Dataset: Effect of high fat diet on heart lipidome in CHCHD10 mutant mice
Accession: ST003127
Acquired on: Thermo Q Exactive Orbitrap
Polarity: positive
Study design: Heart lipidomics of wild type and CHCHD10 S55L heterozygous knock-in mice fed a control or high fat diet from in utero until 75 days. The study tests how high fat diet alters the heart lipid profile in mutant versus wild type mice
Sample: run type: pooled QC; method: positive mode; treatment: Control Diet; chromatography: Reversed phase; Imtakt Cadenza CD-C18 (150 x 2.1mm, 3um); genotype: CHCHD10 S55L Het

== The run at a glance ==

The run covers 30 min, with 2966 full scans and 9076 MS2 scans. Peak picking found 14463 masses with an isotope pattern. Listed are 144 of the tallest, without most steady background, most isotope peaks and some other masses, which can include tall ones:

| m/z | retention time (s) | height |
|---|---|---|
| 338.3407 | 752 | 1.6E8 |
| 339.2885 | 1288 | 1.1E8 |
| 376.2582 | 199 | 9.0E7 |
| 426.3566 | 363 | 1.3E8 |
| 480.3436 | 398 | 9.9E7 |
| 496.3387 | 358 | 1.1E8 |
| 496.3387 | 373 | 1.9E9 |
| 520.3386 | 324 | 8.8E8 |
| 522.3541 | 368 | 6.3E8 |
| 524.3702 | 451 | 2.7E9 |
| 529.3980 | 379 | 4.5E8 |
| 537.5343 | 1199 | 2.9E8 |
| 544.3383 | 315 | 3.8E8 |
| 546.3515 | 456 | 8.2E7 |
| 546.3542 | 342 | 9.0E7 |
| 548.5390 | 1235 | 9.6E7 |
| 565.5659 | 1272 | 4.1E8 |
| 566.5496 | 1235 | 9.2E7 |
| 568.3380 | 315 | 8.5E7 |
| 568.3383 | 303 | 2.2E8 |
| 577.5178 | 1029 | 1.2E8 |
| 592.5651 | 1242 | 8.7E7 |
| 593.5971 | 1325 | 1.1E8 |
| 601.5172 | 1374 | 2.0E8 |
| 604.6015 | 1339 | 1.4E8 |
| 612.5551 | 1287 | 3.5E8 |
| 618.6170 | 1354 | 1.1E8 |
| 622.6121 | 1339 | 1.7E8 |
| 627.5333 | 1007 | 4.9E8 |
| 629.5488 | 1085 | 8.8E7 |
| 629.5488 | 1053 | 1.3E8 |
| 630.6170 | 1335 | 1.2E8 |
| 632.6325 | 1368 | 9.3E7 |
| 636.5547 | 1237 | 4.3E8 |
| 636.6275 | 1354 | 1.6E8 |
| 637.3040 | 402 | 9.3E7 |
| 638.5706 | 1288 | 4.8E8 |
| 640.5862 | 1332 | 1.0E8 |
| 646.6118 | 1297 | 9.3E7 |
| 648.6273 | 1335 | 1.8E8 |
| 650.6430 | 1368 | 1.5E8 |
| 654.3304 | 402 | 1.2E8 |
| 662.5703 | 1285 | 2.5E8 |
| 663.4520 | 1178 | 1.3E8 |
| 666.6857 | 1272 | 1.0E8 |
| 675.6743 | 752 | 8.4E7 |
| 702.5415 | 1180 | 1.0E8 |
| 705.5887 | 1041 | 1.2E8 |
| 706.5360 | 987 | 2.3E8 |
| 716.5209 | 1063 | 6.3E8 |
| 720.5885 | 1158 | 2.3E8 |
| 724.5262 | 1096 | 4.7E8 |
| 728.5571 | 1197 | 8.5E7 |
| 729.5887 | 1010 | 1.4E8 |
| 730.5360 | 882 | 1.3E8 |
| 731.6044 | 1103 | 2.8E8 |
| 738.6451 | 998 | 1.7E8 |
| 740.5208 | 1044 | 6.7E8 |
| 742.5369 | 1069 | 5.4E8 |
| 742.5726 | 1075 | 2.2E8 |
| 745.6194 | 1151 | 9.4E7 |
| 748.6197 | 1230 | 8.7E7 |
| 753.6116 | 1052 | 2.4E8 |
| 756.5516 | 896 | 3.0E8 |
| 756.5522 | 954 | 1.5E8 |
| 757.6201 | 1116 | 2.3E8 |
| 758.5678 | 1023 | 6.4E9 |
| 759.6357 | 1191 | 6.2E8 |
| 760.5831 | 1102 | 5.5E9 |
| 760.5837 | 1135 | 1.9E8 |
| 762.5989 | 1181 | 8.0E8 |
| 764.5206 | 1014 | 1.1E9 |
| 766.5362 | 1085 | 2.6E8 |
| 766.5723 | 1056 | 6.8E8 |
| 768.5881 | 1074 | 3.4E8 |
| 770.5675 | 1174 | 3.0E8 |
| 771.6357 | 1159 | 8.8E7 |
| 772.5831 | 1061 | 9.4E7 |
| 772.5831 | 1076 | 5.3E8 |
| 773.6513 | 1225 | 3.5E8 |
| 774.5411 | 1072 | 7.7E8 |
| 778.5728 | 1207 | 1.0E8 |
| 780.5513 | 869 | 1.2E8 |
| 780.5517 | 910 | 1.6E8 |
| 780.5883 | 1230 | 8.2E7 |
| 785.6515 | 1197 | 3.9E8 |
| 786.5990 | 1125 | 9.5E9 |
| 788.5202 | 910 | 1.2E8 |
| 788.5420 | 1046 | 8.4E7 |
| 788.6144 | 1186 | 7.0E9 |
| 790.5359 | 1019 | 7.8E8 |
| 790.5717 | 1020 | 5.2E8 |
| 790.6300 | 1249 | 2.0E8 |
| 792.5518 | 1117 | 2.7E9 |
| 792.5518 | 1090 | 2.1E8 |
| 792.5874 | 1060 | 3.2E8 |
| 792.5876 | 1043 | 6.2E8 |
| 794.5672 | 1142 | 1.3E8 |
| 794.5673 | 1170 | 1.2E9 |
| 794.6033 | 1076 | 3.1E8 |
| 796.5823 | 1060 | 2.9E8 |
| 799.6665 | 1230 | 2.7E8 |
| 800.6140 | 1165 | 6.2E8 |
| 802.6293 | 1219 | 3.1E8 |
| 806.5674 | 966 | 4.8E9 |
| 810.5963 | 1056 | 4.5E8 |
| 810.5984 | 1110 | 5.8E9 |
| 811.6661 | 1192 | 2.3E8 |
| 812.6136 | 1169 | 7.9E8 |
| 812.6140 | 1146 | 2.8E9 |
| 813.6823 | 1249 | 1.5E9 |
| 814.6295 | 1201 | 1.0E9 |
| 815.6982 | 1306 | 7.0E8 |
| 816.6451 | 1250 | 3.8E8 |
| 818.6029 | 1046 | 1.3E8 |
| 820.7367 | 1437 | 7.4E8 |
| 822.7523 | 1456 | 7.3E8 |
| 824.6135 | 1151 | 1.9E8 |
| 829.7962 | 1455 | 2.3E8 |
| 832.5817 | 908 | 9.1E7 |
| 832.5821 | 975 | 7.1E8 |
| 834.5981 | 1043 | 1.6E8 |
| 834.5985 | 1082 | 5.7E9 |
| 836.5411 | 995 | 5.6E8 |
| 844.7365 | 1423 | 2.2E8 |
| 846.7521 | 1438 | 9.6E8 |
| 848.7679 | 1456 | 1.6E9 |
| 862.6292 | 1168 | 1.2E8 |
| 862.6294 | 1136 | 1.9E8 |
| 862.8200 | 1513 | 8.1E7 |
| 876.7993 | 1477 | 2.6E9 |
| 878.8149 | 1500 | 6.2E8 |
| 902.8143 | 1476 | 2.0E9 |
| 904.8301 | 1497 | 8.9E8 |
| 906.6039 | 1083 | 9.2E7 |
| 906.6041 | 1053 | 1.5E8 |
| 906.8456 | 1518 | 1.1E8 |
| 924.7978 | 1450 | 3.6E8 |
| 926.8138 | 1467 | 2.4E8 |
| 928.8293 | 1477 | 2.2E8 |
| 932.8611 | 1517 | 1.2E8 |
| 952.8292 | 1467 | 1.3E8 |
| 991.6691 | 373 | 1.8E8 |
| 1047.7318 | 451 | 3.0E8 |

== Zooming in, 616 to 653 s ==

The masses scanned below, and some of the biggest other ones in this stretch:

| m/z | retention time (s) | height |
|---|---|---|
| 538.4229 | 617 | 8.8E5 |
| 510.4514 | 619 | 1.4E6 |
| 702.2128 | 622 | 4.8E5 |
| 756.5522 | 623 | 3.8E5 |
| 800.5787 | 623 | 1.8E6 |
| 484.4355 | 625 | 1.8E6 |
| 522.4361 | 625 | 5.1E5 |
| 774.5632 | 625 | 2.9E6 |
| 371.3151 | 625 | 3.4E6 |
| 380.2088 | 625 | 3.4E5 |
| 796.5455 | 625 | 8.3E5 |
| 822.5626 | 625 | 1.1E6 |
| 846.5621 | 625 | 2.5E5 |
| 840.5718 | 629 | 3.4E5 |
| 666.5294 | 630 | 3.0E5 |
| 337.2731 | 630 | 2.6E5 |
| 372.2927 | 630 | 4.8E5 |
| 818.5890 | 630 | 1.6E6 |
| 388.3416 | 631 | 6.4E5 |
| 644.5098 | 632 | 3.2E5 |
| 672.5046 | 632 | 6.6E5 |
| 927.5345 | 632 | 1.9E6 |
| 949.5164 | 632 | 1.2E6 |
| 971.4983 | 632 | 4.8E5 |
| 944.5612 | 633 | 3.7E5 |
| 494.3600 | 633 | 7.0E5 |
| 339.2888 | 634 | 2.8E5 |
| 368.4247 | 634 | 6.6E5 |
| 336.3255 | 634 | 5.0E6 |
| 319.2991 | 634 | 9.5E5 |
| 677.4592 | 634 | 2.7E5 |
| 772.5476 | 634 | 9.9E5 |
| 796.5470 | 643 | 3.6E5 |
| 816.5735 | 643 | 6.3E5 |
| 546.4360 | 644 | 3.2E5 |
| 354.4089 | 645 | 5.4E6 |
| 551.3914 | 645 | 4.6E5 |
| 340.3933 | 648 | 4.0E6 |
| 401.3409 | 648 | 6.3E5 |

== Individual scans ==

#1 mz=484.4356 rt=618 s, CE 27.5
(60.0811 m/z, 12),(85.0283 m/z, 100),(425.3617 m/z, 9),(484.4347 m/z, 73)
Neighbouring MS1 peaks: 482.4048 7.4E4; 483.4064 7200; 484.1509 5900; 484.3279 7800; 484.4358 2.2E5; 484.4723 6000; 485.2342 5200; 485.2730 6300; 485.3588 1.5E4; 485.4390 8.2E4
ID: acylcarnitine; CAR 22:0; C29H57NO4; [M+H]+. Branching and the place of the chain on the backbone are not determined.
Assigned peaks: 484.4347 = C29H58NO4+ precursor; 425.3617 = C26H49O4+ loss of C3H9N; 85.0283 = C4H5O2+; 60.0811 = C3H10N+

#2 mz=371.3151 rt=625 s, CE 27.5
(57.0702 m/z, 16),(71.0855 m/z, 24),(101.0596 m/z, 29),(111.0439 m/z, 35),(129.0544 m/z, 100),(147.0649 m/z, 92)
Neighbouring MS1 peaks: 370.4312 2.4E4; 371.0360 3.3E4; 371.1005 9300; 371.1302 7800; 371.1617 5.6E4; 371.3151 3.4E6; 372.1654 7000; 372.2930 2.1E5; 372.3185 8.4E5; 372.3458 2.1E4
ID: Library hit: Di(2-ethylhexyl) adipate; C22H42O4; [M+H]+; CCCCC(CC)COC(=O)CCCCC(=O)OCC(CC)CCCC. Isomers are not excluded. (Lipids and lipid-like molecules > Fatty Acyls).
Assigned peaks: 147.0649 = C6H11O4+; 129.0544 = C6H9O3+; 111.0439 = C6H7O2+; 101.0596 = C5H9O2+; 71.0855 = C5H11+; 57.0702 = C4H9+ (*CCCC)

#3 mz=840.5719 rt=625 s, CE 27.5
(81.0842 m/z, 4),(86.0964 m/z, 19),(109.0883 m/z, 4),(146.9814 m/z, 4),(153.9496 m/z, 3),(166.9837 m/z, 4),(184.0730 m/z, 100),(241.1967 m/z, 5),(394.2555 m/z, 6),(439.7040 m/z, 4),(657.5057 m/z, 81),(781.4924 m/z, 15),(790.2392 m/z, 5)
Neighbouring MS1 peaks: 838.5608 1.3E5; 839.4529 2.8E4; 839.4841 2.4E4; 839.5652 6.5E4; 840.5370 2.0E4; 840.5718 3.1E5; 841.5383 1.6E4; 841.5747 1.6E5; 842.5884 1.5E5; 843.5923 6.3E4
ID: Ion formula C44H84NNaO10P+; adduct and structure open. (p = 0.92). Likely class: Glycerophospholipids. This ion alone may not settle the call.
Assigned peaks: 394.2555 = C20H37NNaO5+; 146.9814 = C2H5NaO4P+; 86.0964 = C5H12N+

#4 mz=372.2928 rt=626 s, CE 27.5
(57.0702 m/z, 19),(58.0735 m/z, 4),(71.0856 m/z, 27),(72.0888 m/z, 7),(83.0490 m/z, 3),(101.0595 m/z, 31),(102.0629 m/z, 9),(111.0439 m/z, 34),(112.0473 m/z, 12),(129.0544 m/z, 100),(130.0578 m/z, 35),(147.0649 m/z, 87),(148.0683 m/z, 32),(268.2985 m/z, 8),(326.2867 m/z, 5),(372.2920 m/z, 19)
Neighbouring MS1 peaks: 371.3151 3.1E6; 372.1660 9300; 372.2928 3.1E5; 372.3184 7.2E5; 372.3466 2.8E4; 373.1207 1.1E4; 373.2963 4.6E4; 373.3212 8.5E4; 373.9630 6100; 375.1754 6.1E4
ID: Tentative composition C21H42NO2S+. The call may need more than this one scan. Much of the strong signal is not assigned to this ion. The spectrum may be mixed.

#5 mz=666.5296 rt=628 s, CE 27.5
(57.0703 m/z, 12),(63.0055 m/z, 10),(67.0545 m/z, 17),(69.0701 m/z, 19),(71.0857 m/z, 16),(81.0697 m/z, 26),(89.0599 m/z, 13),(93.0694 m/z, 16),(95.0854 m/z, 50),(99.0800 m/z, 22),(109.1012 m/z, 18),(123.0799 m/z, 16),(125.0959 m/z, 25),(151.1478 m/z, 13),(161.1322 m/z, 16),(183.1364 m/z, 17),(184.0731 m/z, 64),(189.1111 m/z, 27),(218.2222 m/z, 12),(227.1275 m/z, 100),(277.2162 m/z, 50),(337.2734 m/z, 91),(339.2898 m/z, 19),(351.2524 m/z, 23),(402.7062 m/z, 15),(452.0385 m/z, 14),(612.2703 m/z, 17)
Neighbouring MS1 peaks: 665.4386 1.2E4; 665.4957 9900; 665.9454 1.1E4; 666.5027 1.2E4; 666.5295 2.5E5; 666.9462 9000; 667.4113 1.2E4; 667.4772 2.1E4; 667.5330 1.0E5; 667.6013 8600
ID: Small ions: 161.1322 C12H17+, 151.1478 C11H19+, 125.0959 C8H13O+, 123.0799 C8H11O+, 109.1012 C8H13+, 99.0800 C6H11O+, 95.0854 C7H11+, 93.0694 C7H9+, 89.0599 C4H9O2+, 81.0697 C6H9+, 71.0857 C5H11+, 69.0701 C5H9+, 67.0545 C5H7+, 57.0703 C4H9+.

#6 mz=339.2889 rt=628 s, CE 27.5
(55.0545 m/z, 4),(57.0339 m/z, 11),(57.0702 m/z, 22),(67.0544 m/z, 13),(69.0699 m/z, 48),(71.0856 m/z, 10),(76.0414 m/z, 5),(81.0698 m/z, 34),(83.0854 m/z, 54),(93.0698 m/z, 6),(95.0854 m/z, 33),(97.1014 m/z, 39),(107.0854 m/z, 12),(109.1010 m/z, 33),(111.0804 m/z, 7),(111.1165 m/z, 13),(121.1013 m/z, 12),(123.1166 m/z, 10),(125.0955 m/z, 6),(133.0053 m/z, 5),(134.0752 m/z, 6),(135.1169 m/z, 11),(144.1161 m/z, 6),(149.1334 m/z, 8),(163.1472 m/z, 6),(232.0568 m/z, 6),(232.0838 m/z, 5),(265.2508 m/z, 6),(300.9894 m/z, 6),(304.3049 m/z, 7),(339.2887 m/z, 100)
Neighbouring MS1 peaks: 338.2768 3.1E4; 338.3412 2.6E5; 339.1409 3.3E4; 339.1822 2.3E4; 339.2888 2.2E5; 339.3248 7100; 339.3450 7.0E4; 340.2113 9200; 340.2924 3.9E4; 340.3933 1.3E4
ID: Ion formula C21H39O3+; adduct and structure open. (p = 1.00). Likely class: Glycerolipids.
Assigned peaks: 339.2887 = C21H39O3+ precursor; 163.1472 = C12H19+; 135.1169 = C10H15+; 125.0955 = C8H13O+; 123.1166 = C9H15+; 121.1013 = C9H13+; 111.1165 = C8H15+; 111.0804 = C7H11O+; 109.1010 = C8H13+; 107.0854 = C8H11+; 97.1014 = C7H13+; 95.0854 = C7H11+; 93.0698 = C7H9+; 83.0854 = C6H11+; 81.0698 = C6H9+; 71.0856 = C5H11+; 69.0699 = C5H9+; 67.0544 = C5H7+; 57.0702 = C4H9+; 57.0339 = C3H5O+; 55.0545 = C4H7+

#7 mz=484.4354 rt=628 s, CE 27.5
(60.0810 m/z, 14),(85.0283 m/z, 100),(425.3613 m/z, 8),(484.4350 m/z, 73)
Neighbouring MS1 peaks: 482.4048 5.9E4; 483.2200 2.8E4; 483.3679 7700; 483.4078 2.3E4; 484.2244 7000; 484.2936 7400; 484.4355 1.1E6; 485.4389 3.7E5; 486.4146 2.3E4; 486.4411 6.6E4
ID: [M+H]+ of CAR 22:0, C29H57NO4 (rule-based lipid annotation).
Assigned peaks: 484.4350 = C29H58NO4+ precursor; 425.3613 = C26H49O4+ loss of C3H9N; 85.0283 = C4H5O2+; 60.0810 = C3H10N+

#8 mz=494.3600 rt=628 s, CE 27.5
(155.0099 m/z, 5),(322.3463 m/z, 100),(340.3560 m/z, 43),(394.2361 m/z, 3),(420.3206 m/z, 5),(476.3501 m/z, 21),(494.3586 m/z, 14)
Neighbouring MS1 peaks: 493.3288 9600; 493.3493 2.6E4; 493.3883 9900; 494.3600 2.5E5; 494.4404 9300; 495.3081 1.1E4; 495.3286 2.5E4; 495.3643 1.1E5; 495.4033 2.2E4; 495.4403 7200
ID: LPE O-20:1, C25H52NO6P, [M+H]+ (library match).
Assigned peaks: 494.3586 = C25H53NO6P+ precursor; 322.3463 = C22H44N+; 155.0099 = C3H8O5P+

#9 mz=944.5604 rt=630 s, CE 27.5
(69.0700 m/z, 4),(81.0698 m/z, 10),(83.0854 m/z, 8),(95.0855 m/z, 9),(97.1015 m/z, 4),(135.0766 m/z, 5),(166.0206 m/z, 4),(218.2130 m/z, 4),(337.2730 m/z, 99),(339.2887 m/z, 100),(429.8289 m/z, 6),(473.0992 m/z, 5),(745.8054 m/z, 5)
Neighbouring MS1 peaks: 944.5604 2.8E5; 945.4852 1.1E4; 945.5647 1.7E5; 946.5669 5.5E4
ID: Tentative composition C45H88NO15P2+. This ion alone may not settle the call. (p = 0.72).
Assigned peaks: 339.2887 = C21H39O3+; 337.2730 = C21H37O3+; 97.1015 = C7H13+; 95.0855 = C7H11+; 83.0854 = C6H11+; 81.0698 = C6H9+

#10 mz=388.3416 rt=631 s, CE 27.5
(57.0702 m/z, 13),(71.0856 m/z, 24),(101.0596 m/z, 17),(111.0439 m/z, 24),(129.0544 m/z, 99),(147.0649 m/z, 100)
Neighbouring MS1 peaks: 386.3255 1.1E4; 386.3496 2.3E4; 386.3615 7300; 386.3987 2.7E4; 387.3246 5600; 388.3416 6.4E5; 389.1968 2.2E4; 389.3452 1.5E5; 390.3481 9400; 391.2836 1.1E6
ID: Ion formula C22H46NO4+; adduct and structure open. (p = 1.00). Likely class: Fatty Acyls.
Assigned peaks: 147.0649 = C6H11O4+; 129.0544 = C6H9O3+; 111.0439 = C6H7O2+; 101.0596 = C5H9O2+; 71.0856 = C5H11+; 57.0702 = C4H9+

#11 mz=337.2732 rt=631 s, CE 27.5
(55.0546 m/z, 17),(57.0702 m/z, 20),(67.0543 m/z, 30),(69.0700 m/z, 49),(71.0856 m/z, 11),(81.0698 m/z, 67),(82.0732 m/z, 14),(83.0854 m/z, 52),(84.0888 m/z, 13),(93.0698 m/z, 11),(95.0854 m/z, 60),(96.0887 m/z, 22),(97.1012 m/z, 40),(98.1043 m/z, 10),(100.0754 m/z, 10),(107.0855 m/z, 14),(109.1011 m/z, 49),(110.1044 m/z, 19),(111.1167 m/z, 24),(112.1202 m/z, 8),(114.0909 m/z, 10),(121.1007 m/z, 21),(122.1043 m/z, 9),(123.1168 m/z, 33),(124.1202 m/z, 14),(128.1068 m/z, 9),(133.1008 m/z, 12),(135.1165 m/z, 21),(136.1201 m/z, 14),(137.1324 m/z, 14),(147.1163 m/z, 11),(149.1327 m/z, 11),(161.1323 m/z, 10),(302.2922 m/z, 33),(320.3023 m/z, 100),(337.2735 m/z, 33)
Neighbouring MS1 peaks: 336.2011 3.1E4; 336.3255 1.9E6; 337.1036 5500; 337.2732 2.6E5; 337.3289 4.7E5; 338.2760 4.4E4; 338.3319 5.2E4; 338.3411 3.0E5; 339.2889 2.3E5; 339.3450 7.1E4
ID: Elutes with scan 9, which has this ion among its fragments, so it may be a piece broken off in the ion source. From this scan alone: Tentative composition C21H37O3+. (p = 0.82) The spectrum may be mixed.
Assigned peaks: 337.2735 = C21H37O3+ precursor; 161.1323 = C12H17+; 149.1327 = C11H17+; 147.1163 = C11H15+; 137.1324 = C10H17+; 135.1165 = C10H15+; 133.1008 = C10H13+; 123.1168 = C9H15+; 121.1007 = C9H13+; 111.1167 = C8H15+; 109.1011 = C8H13+; 107.0855 = C8H11+; 97.1012 = C7H13+; 95.0854 = C7H11+; 93.0698 = C7H9+; 83.0854 = C6H11+; 81.0698 = C6H9+; 71.0856 = C5H11+; 69.0700 = C5H9+; 67.0543 = C5H7+; 57.0702 = C4H9+; 55.0546 = C4H7+

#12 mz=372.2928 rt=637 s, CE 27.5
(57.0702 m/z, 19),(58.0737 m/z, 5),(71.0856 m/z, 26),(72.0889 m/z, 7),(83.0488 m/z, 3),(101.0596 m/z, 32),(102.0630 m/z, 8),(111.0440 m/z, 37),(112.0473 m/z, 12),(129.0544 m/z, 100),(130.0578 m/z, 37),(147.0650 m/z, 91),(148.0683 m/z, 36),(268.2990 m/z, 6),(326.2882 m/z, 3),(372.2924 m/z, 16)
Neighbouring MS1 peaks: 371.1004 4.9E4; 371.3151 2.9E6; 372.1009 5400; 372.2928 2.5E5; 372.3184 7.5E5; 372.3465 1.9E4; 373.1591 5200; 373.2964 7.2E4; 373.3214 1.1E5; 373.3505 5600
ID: Tentative composition C21H42NO2S+. The call may need more than this one scan. Much of the strong signal is not assigned to this ion. The spectrum may be mixed.

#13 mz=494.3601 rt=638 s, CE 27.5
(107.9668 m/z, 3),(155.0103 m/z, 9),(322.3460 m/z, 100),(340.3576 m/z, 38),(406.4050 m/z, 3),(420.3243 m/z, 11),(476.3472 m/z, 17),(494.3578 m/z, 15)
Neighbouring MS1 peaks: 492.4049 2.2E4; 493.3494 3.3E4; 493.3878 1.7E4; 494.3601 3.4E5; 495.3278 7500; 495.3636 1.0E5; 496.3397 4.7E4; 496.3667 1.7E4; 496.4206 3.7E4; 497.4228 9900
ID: [M+H]+ of LPE O-20:1, C25H52NO6P. (p = 0.91).
Assigned peaks: 494.3578 = C25H53NO6P+ precursor; 420.3243 = C22H47NO4P+ loss of C3H6O2; 340.3576 = C22H46NO+; 322.3460 = C22H44N+; 155.0103 = C3H8O5P+

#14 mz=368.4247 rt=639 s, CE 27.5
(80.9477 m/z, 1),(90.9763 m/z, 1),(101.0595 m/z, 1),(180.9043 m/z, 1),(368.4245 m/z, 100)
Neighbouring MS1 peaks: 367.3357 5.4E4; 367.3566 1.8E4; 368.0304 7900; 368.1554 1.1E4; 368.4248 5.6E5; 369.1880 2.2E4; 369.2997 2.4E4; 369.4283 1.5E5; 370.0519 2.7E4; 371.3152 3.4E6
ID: Tentative composition C25H54N+.

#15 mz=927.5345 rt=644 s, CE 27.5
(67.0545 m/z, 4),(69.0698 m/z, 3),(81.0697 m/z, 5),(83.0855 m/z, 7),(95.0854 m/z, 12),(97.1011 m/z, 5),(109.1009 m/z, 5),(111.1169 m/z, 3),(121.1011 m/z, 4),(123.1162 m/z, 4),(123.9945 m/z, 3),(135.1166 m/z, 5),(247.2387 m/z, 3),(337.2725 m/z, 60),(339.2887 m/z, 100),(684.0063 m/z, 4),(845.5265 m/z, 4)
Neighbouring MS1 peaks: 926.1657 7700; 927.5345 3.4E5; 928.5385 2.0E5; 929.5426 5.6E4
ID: This mass peaks at the same time as that of scan 9, and together they fit one molecule, C45H84O15P2, as [M+NH4]+ there and [M+H]+ here. Tentatively CCCCCC=CC=CCCCCCCCCC(=O)OCC(O)COP(=O)(O)OCC(O)COP(=O)(O)OCC(O)COC(=O)CCCCCCCCCC=CCCCCCC or a related isomer (C45H84O15P2, [M+H]+). (p = 0.50).
Assigned peaks: 339.2887 = C21H39O3+; 337.2725 = C21H37O3+; 135.1166 = C10H15+; 121.1011 = C9H13+; 109.1009 = C8H13+; 97.1011 = C7H13+; 95.0854 = C7H11+; 83.0855 = C6H11+; 81.0697 = C6H9+

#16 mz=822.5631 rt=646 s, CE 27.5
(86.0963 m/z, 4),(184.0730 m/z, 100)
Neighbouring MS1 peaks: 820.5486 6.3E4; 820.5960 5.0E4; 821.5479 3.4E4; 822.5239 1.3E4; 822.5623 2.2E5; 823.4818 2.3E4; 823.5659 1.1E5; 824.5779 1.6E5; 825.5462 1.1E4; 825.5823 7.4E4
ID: Ion C46H81NO9P+, likely [M+H]+ of C46H80NO9P; structure open. (p = 0.88) Likely class: Glycerophospholipids.

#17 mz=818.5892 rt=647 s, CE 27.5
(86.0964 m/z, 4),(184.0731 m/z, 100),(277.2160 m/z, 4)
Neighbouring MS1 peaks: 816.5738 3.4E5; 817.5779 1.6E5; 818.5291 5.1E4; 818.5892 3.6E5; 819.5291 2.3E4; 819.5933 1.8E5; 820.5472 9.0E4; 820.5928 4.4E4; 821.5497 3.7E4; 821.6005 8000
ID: Probably PC 36:2;O2, C44H84NO10P, as [M+H]+. (p = 0.82)

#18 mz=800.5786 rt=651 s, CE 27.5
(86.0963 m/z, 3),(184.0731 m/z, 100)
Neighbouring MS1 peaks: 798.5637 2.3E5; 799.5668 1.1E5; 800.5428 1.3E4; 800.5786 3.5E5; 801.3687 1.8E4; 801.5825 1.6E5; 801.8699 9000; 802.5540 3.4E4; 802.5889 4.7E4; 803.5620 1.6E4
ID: Probably PC 36:3;O, C44H82NO9P, as [M+H]+. (p = 0.87)

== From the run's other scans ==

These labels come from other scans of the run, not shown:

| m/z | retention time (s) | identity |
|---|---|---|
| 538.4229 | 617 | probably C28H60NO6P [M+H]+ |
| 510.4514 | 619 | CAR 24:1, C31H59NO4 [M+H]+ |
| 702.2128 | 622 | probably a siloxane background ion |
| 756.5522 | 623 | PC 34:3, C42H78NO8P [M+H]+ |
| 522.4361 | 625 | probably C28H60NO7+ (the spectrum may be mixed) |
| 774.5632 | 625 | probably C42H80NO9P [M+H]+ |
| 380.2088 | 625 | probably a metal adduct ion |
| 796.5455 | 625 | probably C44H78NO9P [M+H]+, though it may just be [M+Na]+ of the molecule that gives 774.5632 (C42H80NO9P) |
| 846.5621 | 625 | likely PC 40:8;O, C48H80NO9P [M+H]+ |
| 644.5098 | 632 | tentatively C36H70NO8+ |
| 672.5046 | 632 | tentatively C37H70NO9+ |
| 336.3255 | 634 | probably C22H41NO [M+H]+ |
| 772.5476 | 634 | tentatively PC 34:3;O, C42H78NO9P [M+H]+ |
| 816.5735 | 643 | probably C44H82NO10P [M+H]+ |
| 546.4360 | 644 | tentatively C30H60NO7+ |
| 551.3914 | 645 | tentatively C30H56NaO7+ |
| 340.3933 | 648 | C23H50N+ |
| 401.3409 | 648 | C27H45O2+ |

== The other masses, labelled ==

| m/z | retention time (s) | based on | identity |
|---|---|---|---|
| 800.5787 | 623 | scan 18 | likely PC 36:3;O, C44H82NO9P [M+H]+ |
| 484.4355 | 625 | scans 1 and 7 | CAR 22:0, C29H57NO4 [M+H]+ |
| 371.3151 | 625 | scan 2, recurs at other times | putatively Di(2-ethylhexyl) adipate, C22H42O4 [M+H]+, usually a lab contaminant (perhaps background, or a peak's tail) |
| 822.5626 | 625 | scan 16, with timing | probably C46H80NO9P [M+H]+, though it may just be [M+Na]+ of the molecule that gives 800.5787 (likely PC 36:3;O) |
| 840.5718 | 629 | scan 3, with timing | probably [M+Na]+ of the molecule that gives 818.5890 (likely PC 36:2;O2) |
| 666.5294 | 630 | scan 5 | not assigned |
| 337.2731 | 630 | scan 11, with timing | C21H37O3+, probably an in-source fragment of the molecule that gives 927.5345 (C45H84O15P2) |
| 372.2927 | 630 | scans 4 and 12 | tentatively C21H42NO2S+ (the spectrum may be mixed) |
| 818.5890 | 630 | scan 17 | likely PC 36:2;O2, C44H84NO10P [M+H]+ |
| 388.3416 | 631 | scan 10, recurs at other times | C22H46NO4+ (perhaps background, or a peak's tail) |
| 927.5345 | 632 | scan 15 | tentatively CCCCCC=CC=CCCCCCCCCC(=O)OCC(O)COP(=O)(O)OCC(O)COP(=O)(O)OCC(O)COC(=O)CCCCCCCCCC=CCCCCCC or an isomer, C45H84O15P2 [M+H]+ |
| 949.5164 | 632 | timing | probably [M+Na]+ of the molecule that gives 927.5345 (C45H84O15P2) |
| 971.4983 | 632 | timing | probably [M+2Na-H]+ of the molecule that gives 927.5345 (C45H84O15P2) |
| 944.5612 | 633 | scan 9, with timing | probably [M+NH4]+ of the molecule that gives 927.5345 (C45H84O15P2) |
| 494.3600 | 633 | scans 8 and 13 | putatively LPE O-20:1, C25H52NO6P [M+H]+ |
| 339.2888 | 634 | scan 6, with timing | C21H39O3+, probably an in-source fragment of the molecule that gives 927.5345 (C45H84O15P2) |
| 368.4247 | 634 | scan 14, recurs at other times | tentatively C25H54N+ (perhaps background, or a peak's tail) |
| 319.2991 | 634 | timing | probably [M+H-NH3]+ of the molecule that gives 336.3255 (C22H41NO) |
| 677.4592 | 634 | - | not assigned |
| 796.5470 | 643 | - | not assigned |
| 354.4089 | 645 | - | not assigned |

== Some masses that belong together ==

- At 630 s, 2 masses probably come from one molecule, likely PC 36:2;O2 (C44H84NO10P): 818.5890 [M+H]+ and 840.5718 [M+Na]+.
- At 632 s, 6 masses probably come from one molecule, tentatively CCCCCC=CC=CCCCCCCCCC(=O)OCC(O)COP(=O)(O)OCC(O)COP(=O)(O)OCC(O)COC(=O)CCCCCCCCCC=CCCCCCC or an isomer (C45H84O15P2): 927.5345 [M+H]+, 949.5164 [M+Na]+, 944.5612 [M+NH4]+, 971.4983 [M+2Na-H]+, 337.2731 fragment and 339.2888 fragment.
- At 634 s, 2 masses probably come from one molecule, C22H41NO: 336.3255 [M+H]+ and 319.2991 [M+H-NH3]+.